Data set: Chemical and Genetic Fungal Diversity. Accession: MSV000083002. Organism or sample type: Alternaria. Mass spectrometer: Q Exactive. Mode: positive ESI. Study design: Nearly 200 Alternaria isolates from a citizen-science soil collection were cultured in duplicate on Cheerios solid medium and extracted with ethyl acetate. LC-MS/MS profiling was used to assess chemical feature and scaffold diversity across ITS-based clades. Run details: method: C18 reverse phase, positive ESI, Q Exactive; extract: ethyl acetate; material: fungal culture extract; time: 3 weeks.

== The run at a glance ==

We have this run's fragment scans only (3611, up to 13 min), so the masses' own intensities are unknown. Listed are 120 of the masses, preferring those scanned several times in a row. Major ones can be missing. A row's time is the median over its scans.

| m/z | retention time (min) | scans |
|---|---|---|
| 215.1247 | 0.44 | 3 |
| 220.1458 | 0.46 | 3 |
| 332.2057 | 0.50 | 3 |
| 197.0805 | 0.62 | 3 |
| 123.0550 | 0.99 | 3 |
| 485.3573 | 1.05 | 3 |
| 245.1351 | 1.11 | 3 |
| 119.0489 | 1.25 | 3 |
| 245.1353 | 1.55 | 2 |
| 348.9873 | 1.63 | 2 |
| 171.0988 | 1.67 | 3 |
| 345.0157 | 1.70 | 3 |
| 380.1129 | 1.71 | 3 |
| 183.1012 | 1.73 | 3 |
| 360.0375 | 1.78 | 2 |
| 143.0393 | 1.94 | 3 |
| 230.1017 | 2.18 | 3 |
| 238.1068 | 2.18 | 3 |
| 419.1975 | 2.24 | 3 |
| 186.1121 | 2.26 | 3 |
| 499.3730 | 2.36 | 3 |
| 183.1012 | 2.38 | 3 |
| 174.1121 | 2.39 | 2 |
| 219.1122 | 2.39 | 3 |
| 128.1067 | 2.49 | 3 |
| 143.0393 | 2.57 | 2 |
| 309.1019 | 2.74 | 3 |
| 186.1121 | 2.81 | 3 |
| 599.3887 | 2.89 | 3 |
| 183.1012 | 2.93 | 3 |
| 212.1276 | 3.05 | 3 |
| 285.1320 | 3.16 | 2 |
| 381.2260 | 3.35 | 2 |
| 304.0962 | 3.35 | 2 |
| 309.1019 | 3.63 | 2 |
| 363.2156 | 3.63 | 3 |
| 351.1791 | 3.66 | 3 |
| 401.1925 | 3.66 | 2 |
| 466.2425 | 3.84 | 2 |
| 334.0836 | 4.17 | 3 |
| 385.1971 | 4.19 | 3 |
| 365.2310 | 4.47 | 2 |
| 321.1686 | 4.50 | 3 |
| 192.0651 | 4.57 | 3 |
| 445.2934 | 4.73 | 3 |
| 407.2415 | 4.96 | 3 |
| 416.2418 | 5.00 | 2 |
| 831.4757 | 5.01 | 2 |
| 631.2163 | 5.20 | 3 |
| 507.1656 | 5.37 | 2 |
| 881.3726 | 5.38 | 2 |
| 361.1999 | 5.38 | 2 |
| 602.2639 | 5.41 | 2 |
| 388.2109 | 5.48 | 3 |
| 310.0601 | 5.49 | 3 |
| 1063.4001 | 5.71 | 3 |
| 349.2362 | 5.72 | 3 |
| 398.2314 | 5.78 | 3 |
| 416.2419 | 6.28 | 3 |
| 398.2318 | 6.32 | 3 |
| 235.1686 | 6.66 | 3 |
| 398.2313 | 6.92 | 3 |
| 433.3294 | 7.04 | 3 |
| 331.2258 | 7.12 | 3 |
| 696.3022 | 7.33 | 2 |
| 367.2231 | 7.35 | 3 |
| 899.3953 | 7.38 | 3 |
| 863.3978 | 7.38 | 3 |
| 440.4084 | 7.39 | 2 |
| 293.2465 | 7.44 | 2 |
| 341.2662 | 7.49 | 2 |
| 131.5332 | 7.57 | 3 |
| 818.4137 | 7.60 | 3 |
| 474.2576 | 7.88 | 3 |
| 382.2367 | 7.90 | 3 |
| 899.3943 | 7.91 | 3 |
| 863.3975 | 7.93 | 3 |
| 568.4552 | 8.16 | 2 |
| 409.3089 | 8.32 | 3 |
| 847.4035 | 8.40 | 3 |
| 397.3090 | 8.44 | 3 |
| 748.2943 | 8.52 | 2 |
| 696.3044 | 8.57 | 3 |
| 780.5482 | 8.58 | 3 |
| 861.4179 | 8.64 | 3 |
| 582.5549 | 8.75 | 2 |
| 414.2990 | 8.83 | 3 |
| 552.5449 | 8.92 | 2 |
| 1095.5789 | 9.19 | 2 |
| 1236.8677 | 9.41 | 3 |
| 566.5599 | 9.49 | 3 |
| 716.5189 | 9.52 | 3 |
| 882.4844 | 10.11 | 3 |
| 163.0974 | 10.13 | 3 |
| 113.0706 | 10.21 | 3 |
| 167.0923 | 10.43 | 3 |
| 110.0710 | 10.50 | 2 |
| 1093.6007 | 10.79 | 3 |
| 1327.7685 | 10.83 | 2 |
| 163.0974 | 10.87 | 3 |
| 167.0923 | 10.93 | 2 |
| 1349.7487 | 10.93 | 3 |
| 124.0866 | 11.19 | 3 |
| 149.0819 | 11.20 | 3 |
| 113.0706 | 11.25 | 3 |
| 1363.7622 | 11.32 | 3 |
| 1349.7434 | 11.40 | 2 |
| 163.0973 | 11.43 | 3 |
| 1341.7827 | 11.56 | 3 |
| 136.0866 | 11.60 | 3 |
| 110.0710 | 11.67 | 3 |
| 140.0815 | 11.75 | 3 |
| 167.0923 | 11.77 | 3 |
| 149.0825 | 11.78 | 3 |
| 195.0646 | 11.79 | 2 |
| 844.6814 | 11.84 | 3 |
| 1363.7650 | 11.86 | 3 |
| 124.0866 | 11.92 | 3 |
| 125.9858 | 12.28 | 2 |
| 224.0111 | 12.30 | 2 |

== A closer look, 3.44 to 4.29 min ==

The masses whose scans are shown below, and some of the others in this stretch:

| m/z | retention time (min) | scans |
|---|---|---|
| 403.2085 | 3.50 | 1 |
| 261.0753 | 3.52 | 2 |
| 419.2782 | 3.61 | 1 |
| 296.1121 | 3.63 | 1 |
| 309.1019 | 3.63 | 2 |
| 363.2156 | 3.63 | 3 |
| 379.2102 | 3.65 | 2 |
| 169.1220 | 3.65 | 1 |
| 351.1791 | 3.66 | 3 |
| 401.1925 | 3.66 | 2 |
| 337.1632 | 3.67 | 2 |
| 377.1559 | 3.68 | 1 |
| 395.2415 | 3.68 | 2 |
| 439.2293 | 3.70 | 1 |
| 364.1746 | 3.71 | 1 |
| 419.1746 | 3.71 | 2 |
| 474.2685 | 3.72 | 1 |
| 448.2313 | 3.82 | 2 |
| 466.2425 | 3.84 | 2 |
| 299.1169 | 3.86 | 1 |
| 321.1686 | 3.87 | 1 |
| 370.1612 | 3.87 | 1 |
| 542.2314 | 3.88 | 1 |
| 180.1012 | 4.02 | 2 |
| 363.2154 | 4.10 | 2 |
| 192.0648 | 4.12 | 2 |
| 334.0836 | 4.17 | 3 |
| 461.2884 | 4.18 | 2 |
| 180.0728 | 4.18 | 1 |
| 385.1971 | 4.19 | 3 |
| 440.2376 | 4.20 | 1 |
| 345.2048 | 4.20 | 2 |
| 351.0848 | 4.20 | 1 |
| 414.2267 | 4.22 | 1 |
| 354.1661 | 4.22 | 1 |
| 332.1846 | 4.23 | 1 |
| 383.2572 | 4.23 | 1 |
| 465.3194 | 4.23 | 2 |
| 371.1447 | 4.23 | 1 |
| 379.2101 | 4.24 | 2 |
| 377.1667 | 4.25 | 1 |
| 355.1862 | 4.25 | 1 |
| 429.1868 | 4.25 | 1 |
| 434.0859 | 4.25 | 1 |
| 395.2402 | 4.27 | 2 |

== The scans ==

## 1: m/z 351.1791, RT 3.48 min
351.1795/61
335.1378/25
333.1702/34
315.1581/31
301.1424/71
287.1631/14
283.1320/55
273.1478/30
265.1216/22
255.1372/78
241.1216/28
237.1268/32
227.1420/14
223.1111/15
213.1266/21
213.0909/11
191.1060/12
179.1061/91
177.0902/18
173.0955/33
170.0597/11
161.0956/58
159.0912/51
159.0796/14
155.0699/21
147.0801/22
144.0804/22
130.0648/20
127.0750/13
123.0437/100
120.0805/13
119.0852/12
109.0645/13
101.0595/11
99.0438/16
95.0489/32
Best formula C19H26O6 as [M+H]+; not identified further.
Assigned peaks: 95.0489: C6H7O+; 99.0438: C5H7O2+; 101.0595: C5H9O2+; 109.0645: C7H9O+; 119.0852: C9H11+; 123.0437: C7H7O2+; 127.0750: C7H11O2+; 147.0801: C10H11O+; 155.0699: C8H11O3+; 159.0796: C11H11O+; 161.0956: C11H13O+; 173.0955: C12H13O+; 177.0902: C11H13O2+; 179.1061: C11H15O2+; 191.1060: C12H15O2+; 213.1266: C15H17O+; 223.1111: C16H15O+; 227.1420: C16H19O+; 237.1268: C17H17O+; 241.1216: C16H17O2+; 255.1372: C17H19O2+; 265.1216: C18H17O2+; 273.1478: C17H21O3+ (loss of C2H6O3); 283.1320: C18H19O3+; 287.1631: C18H23O3+ (loss of CH2O2 + H2O); 301.1424: C18H21O4+; 315.1581: C19H23O4+ (loss of 2 H2O); 351.1795: C19H27O6+ precursor

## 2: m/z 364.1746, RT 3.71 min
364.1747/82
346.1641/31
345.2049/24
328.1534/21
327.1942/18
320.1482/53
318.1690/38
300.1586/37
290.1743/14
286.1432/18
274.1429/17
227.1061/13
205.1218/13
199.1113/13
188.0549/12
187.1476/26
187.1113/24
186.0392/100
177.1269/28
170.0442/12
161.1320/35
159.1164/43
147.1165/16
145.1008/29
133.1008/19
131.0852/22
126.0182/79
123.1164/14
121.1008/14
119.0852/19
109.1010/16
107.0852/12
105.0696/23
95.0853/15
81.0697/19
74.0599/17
Composition C19H26NO6+; not identified further.
Assigned peaks: 74.0599: C3H8NO+; 81.0697: C6H9+; 95.0853: C7H11+; 105.0696: C8H9+; 107.0852: C8H11+; 109.1010: C8H13+; 119.0852: C9H11+; 121.1008: C9H13+; 123.1164: C9H15+; 126.0182: C5H4NO3+; 131.0852: C10H11+; 133.1008: C10H13+; 145.1008: C11H13+; 147.1165: C11H15+; 159.1164: C12H15+; 161.1320: C12H17+; 170.0442: C7H8NO4+; 177.1269: C12H17O+; 186.0392: C7H8NO5+; 187.1113: C13H15O+; 187.1476: C14H19+; 188.0549: C7H10NO5+; 199.1113: C14H15O+; 205.1218: C13H17O2+; 227.1061: C15H15O2+; 274.1429: C16H20NO3+ (loss of C3H6O3); 286.1432: C17H20NO3+ (loss of C2H6O3); 290.1743: C17H24NO3+ (loss of C2H2O3); 300.1586: C18H22NO3+ (loss of CH2O2 + H2O); 318.1690: C18H24NO4+ (loss of CH2O2); 320.1482: C17H22NO5+ (loss of C2H4O); 328.1534: C19H22NO4+ (loss of 2 H2O); 346.1641: C19H24NO5+ (loss of H2O); 364.1747: C19H26NO6+ precursor

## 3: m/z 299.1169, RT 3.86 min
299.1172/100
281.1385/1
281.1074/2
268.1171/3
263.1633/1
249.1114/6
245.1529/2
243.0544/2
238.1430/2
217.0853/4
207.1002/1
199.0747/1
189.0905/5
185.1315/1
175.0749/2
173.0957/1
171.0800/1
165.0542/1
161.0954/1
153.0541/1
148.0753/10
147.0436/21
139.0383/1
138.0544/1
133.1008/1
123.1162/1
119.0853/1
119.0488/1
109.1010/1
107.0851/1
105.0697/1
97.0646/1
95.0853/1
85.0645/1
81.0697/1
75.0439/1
Neutral losses: H2O to 281.1074. Low-mass fragments fit 133.1008 C10H13+, 109.1010 C8H13+, 81.0697 C6H9+, 75.0439 C3H7O2+. Formula: undetermined. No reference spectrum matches.

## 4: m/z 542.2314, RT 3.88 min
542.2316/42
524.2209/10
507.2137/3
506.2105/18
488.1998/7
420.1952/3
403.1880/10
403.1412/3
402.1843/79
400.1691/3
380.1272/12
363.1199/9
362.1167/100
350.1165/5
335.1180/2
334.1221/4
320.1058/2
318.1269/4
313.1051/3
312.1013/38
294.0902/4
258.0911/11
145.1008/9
Neutral losses: H2O to 524.2209, 2 H2O to 506.2105. Low-mass fragments fit 145.1008 C11H13+. Formula: undetermined. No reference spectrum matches.

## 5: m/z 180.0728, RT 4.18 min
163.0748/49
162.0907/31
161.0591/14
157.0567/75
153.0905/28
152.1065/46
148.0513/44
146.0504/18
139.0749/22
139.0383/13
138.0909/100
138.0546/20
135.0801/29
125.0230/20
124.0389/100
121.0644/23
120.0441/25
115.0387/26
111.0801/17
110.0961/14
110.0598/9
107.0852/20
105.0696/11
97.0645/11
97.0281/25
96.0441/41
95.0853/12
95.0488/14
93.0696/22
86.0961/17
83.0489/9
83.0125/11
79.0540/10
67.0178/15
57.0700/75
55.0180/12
Low-mass fragments fit 110.0598 C6H8NO+, 107.0852 C8H11+, 105.0696 C8H9+, 97.0281 C5H5O2+, 96.0441 C5H6NO+, 83.0489 C5H7O+, 83.0125 C4H3O2+, 67.0178 C4H3O+, 57.0700 C4H9+, 55.0180 C3H3O+. Formula: undetermined. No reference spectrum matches.

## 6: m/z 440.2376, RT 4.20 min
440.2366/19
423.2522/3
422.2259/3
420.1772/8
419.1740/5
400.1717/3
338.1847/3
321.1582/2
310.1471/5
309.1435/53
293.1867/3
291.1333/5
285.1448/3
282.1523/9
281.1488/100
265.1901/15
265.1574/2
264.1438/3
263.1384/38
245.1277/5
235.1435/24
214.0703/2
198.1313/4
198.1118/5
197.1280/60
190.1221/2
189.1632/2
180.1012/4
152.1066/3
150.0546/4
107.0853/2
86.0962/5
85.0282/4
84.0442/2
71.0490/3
Candidate ion formulas, none certain: C21H34N3O7+, score 0.65. The first would be C21H33N3O7 as [M+H]+. Under C21H34N3O7+: fragments: 309.1435 C15H21N2O5+, 291.1333 C15H19N2O4+, 281.1488 C14H21N2O4+, 265.1901 C15H25N2O2+, 263.1384 C14H19N2O3+, 245.1277 C14H17N2O2+, 235.1435 C13H19N2O2+, 198.1118 C10H16NO3+, 197.1280 C10H17N2O2+, 180.1012 C10H14NO2+, 150.0546 C8H8NO2+, 86.0962 C5H12N+, 85.0282 C4H5O2+. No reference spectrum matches.

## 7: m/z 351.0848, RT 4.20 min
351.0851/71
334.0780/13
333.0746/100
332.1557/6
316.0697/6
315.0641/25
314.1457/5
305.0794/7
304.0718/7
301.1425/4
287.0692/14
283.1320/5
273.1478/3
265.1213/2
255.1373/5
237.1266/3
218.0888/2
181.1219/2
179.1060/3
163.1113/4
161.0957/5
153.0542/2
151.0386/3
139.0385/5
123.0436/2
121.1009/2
C20H15O6+; most likely C20H14O6 as [M+H]+. No structure assigned.
Possible structures for C20H14O6 [M+H]+ (probability): Stemphyltoxin II, O=C1CCC2(O)c3c(ccc(O)c31)-c1ccc(O)c3c1C2C1OC1C3=O, p=0.10; O=C1C=Cc2c3c4c(c(O)ccc4c4ccc(O)c1c24)C(O)C(O)C3O, p=0.09; Alteichin, O=C1CC(O)C2c3c(ccc(O)c31)-c1ccc(O)c3c1C2(O)C=CC3=O, p=0.04; none of these, p=0.77
Assigned peaks: 139.0385: C7H7O3+; 287.0692: C19H11O3+ (loss of CH2O2 + H2O); 305.0794: C19H13O4+ (loss of CH2O2); 315.0641: C20H11O4+ (loss of 2 H2O); 333.0746: C20H13O5+ (loss of H2O); 351.0851: C20H15O6+ precursor

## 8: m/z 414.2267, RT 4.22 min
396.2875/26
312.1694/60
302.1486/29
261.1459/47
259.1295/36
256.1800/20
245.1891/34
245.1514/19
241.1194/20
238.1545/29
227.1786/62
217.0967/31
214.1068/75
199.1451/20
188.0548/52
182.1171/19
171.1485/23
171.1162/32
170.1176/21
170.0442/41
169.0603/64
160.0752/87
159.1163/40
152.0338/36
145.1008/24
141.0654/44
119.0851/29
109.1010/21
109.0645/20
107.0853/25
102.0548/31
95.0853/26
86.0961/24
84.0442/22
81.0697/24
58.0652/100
Tentative composition C24H32NO5+. A better scan would help confirm this.
Assigned peaks: 58.0652: C3H8N+; 81.0697: C6H9+; 84.0442: C4H6NO+; 86.0961: C5H12N+; 95.0853: C7H11+; 102.0548: C4H8NO2+; 107.0853: C8H11+; 109.0645: C7H9O+; 109.1010: C8H13+; 119.0851: C9H11+; 145.1008: C11H13+; 152.0338: C7H6NO3+; 159.1163: C12H15+; 160.0752: C10H10NO+; 170.0442: C7H8NO4+; 170.1176: C9H16NO2+; 171.1162: C13H15+; 182.1171: C10H16NO2+; 188.0548: C7H10NO5+; 214.1068: C10H16NO4+; 227.1786: C17H23+; 245.1891: C17H25O+

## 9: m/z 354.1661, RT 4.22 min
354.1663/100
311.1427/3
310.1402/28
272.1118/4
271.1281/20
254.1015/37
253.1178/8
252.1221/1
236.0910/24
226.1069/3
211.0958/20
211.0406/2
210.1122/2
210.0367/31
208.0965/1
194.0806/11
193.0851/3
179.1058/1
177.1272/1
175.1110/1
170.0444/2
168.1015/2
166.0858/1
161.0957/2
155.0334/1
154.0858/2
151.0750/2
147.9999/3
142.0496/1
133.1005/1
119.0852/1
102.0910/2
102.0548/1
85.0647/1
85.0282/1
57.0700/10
C19H25NNaO4+; most likely C19H25NO4 as [M+Na]+. No structure assigned.

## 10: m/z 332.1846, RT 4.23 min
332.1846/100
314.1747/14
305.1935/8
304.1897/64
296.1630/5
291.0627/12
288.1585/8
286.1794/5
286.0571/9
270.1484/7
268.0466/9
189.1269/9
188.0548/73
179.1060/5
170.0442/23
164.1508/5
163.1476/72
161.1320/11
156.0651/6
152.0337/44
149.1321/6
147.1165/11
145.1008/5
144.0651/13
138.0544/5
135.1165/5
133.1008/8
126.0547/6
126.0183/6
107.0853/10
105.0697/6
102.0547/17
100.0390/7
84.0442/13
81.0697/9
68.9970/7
Composition C19H26NO4+; not identified further.
Assigned peaks: 68.9970: C3HO2+; 81.0697: C6H9+; 84.0442: C4H6NO+; 100.0390: C4H6NO2+; 102.0547: C4H8NO2+; 105.0697: C8H9+; 107.0853: C8H11+; 126.0183: C5H4NO3+; 126.0547: C6H8NO2+; 133.1008: C10H13+; 135.1165: C10H15+; 138.0544: C7H8NO2+; 144.0651: C6H10NO3+; 145.1008: C11H13+; 147.1165: C11H15+; 149.1321: C11H17+; 152.0337: C7H6NO3+; 156.0651: C7H10NO3+; 161.1320: C12H17+; 163.1476: C12H19+; 170.0442: C7H8NO4+; 179.1060: C11H15O2+; 189.1269: C13H17O+; 270.1484: C17H20NO2+ (loss of C2H6O2); 286.1794: C18H24NO2+ (loss of CH2O2); 288.1585: C17H22NO3+ (loss of C2H4O); 296.1630: C19H22NO2+ (loss of 2 H2O); 304.1897: C18H26NO3+ (loss of CO); 314.1747: C19H24NO3+ (loss of H2O); 332.1846: C19H26NO4+ precursor

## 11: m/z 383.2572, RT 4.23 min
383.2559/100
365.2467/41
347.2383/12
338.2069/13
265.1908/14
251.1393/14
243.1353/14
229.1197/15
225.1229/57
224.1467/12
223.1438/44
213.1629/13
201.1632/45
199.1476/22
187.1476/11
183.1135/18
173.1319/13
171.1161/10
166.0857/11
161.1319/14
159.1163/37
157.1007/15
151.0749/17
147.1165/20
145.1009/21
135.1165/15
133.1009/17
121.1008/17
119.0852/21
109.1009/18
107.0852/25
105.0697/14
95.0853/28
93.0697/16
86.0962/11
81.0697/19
Neutral losses: H2O to 365.2467. Low-mass fragments fit 173.1319 C13H17+, 171.1161 C13H15+, 161.1319 C12H17+, 159.1163 C12H15+, 157.1007 C12H13+, 147.1165 C11H15+, 145.1009 C11H13+, 135.1165 C10H15+, 133.1009 C10H13+, 121.1008 C9H13+, 119.0852 C9H11+, 109.1009 C8H13+, 107.0852 C8H11+, 105.0697 C8H9+, 95.0853 C7H11+, 93.0697 C7H9+, 86.0962 C5H12N+, 81.0697 C6H9+. Often a marker: 86.0962 (leucine or isoleucine immonium); isomers are possible. Formula: undetermined. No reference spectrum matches.

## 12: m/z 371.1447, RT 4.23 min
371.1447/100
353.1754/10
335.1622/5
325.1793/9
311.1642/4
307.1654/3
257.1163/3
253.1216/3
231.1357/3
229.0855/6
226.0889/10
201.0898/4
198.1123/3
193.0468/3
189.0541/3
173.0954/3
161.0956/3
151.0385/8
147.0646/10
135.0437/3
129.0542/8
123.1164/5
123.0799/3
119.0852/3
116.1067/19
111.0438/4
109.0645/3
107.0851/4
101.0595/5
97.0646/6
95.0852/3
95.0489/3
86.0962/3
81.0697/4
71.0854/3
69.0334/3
Low-mass fragments fit 147.0646 C6H11O4+, 129.0542 C6H9O3+, 123.1164 C9H15+, 123.0799 C8H11O+, 119.0852 C9H11+, 116.1067 C6H14NO+, 111.0438 C6H7O2+, 109.0645 C7H9O+, 107.0851 C8H11+, 101.0595 C5H9O2+, 97.0646 C6H9O+, 95.0852 C7H11+, 95.0489 C6H7O+, 86.0962 C5H12N+, 81.0697 C6H9+, 71.0854 C5H11+, 69.0334 C4H5O+. Formula: undetermined. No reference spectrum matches.

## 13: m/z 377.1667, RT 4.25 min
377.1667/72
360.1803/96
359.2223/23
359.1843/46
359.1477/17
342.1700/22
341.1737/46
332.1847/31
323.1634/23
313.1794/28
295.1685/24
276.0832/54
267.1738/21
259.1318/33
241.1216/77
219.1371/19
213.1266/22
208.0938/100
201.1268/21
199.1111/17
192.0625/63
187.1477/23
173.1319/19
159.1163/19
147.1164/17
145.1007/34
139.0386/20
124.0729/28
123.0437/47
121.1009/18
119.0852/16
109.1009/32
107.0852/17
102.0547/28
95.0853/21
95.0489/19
C17H26N2NaO6+; most likely C17H26N2O6 as [M+Na]+. No structure assigned. A better scan would help confirm this.
Assigned peaks: 95.0489: C6H7O+; 95.0853: C7H11+; 102.0547: C4H8NO2+; 107.0852: C8H11+; 109.1009: C8H13+; 119.0852: C9H11+; 121.1009: C9H13+; 123.0437: C7H7O2+; 124.0729: C5H11NNaO+; 139.0386: C7H7O3+; 145.1007: C11H13+; 147.1164: C11H15+; 159.1163: C12H15+; 173.1319: C13H17+; 187.1477: C14H19+; 192.0625: C8H11NNaO3+; 199.1111: C14H15O+; 201.1268: C14H17O+; 208.0938: C9H15NNaO3+; 213.1266: C15H17O+; 219.1371: C14H19O2+; 241.1216: C16H17O2+; 259.1318: C16H19O3+; 276.0832: C12H15NNaO5+; 377.1667: C17H26N2NaO6+ precursor

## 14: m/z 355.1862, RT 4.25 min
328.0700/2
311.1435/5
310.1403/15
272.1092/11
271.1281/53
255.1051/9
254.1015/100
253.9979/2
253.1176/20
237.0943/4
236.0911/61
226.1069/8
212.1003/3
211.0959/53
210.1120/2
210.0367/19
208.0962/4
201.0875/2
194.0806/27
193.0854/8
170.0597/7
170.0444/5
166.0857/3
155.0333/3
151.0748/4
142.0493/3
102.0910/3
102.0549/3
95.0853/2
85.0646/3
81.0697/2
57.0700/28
Tentative composition C17H27N2O6+.
Assigned peaks: 57.0700: C4H9+; 151.0748: C9H11O2+; 170.0444: C7H8NO4+; 170.0597: C11H8NO+; 193.0854: C11H13O3+; 194.0806: C10H12NO3+; 211.0959: C11H15O4+; 226.1069: C11H16NO4+; 236.0911: C12H14NO4+; 253.1176: C12H17N2O4+; 254.1015: C12H16NO5+; 271.1281: C12H19N2O5+ (loss of C5H8O); 310.1403: C16H22O6+•

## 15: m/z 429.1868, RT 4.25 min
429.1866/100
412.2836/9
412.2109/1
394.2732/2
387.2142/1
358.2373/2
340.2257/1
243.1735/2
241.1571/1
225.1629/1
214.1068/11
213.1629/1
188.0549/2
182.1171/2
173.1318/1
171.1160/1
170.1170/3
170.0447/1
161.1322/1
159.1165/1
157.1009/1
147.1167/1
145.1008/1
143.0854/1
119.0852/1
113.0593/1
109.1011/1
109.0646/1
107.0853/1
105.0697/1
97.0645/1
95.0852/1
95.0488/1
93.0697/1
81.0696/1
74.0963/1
Tentative composition C22H30NaO7+.

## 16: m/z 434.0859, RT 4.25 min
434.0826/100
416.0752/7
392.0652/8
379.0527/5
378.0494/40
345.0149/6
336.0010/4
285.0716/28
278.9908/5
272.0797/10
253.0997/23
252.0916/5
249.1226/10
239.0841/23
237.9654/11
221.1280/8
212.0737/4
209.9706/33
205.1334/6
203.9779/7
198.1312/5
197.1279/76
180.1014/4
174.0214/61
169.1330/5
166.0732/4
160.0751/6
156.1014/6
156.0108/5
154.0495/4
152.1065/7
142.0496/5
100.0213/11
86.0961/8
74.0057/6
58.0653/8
Low-mass fragments fit 169.1330 C9H17N2O+, 156.1014 C8H14NO2+, 152.1065 C9H14NO+, 142.0496 C6H8NO3+, 86.0961 C5H12N+, 58.0653 C3H8N+. Formula: undetermined. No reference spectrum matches.

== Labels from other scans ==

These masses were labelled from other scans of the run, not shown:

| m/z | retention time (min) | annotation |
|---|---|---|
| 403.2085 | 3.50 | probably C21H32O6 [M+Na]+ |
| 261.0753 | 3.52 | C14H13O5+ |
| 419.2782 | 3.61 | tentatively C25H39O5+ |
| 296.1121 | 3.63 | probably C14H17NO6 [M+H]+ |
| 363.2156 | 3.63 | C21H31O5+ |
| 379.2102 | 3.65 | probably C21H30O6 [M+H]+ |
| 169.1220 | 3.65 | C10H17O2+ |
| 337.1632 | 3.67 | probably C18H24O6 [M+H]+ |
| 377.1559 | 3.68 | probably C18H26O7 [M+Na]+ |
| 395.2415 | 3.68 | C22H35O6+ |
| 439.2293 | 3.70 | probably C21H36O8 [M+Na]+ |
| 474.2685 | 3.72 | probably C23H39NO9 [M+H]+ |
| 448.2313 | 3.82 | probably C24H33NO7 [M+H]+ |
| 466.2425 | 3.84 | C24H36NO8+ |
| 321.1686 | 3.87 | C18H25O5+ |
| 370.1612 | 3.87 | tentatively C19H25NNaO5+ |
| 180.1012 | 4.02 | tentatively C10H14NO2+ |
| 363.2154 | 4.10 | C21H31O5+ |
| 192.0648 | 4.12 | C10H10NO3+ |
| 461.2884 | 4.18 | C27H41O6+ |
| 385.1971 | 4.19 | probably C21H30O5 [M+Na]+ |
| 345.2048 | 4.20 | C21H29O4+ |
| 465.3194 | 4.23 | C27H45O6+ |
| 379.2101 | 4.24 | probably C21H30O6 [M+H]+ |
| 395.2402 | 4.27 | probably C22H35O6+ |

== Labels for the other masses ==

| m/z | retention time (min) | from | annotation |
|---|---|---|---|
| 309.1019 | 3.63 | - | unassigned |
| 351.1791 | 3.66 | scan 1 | probably C19H26O6 [M+H]+ |
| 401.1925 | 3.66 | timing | probably [M+Na]+ of the molecule that gives 379.2102 (C21H30O6) |
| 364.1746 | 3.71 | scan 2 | C19H26NO6+ |
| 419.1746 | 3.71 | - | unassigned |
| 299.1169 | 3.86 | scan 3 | unassigned |
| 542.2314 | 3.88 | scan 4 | unassigned |
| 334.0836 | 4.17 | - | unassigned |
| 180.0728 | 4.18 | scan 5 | unassigned |
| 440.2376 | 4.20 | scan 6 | unassigned |
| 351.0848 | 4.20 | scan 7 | probably C20H14O6 [M+H]+ |
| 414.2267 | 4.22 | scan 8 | tentatively C24H32NO5+ |
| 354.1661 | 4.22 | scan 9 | probably C19H25NO4 [M+Na]+ |
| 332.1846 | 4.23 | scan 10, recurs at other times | C19H26NO4+ (perhaps background, or a peak's tail) |
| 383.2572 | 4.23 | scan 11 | unassigned |
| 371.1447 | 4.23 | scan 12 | unassigned |
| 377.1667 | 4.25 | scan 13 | probably C17H26N2O6 [M+Na]+ |
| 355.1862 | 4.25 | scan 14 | tentatively C17H27N2O6+ |
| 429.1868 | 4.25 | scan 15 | tentatively C22H30NaO7+ |
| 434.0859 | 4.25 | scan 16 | unassigned |

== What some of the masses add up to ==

- At 3.65 min, 2 masses probably come from one molecule, C21H30O6: 379.2102 [M+H]+ and 401.1925 [M+Na]+.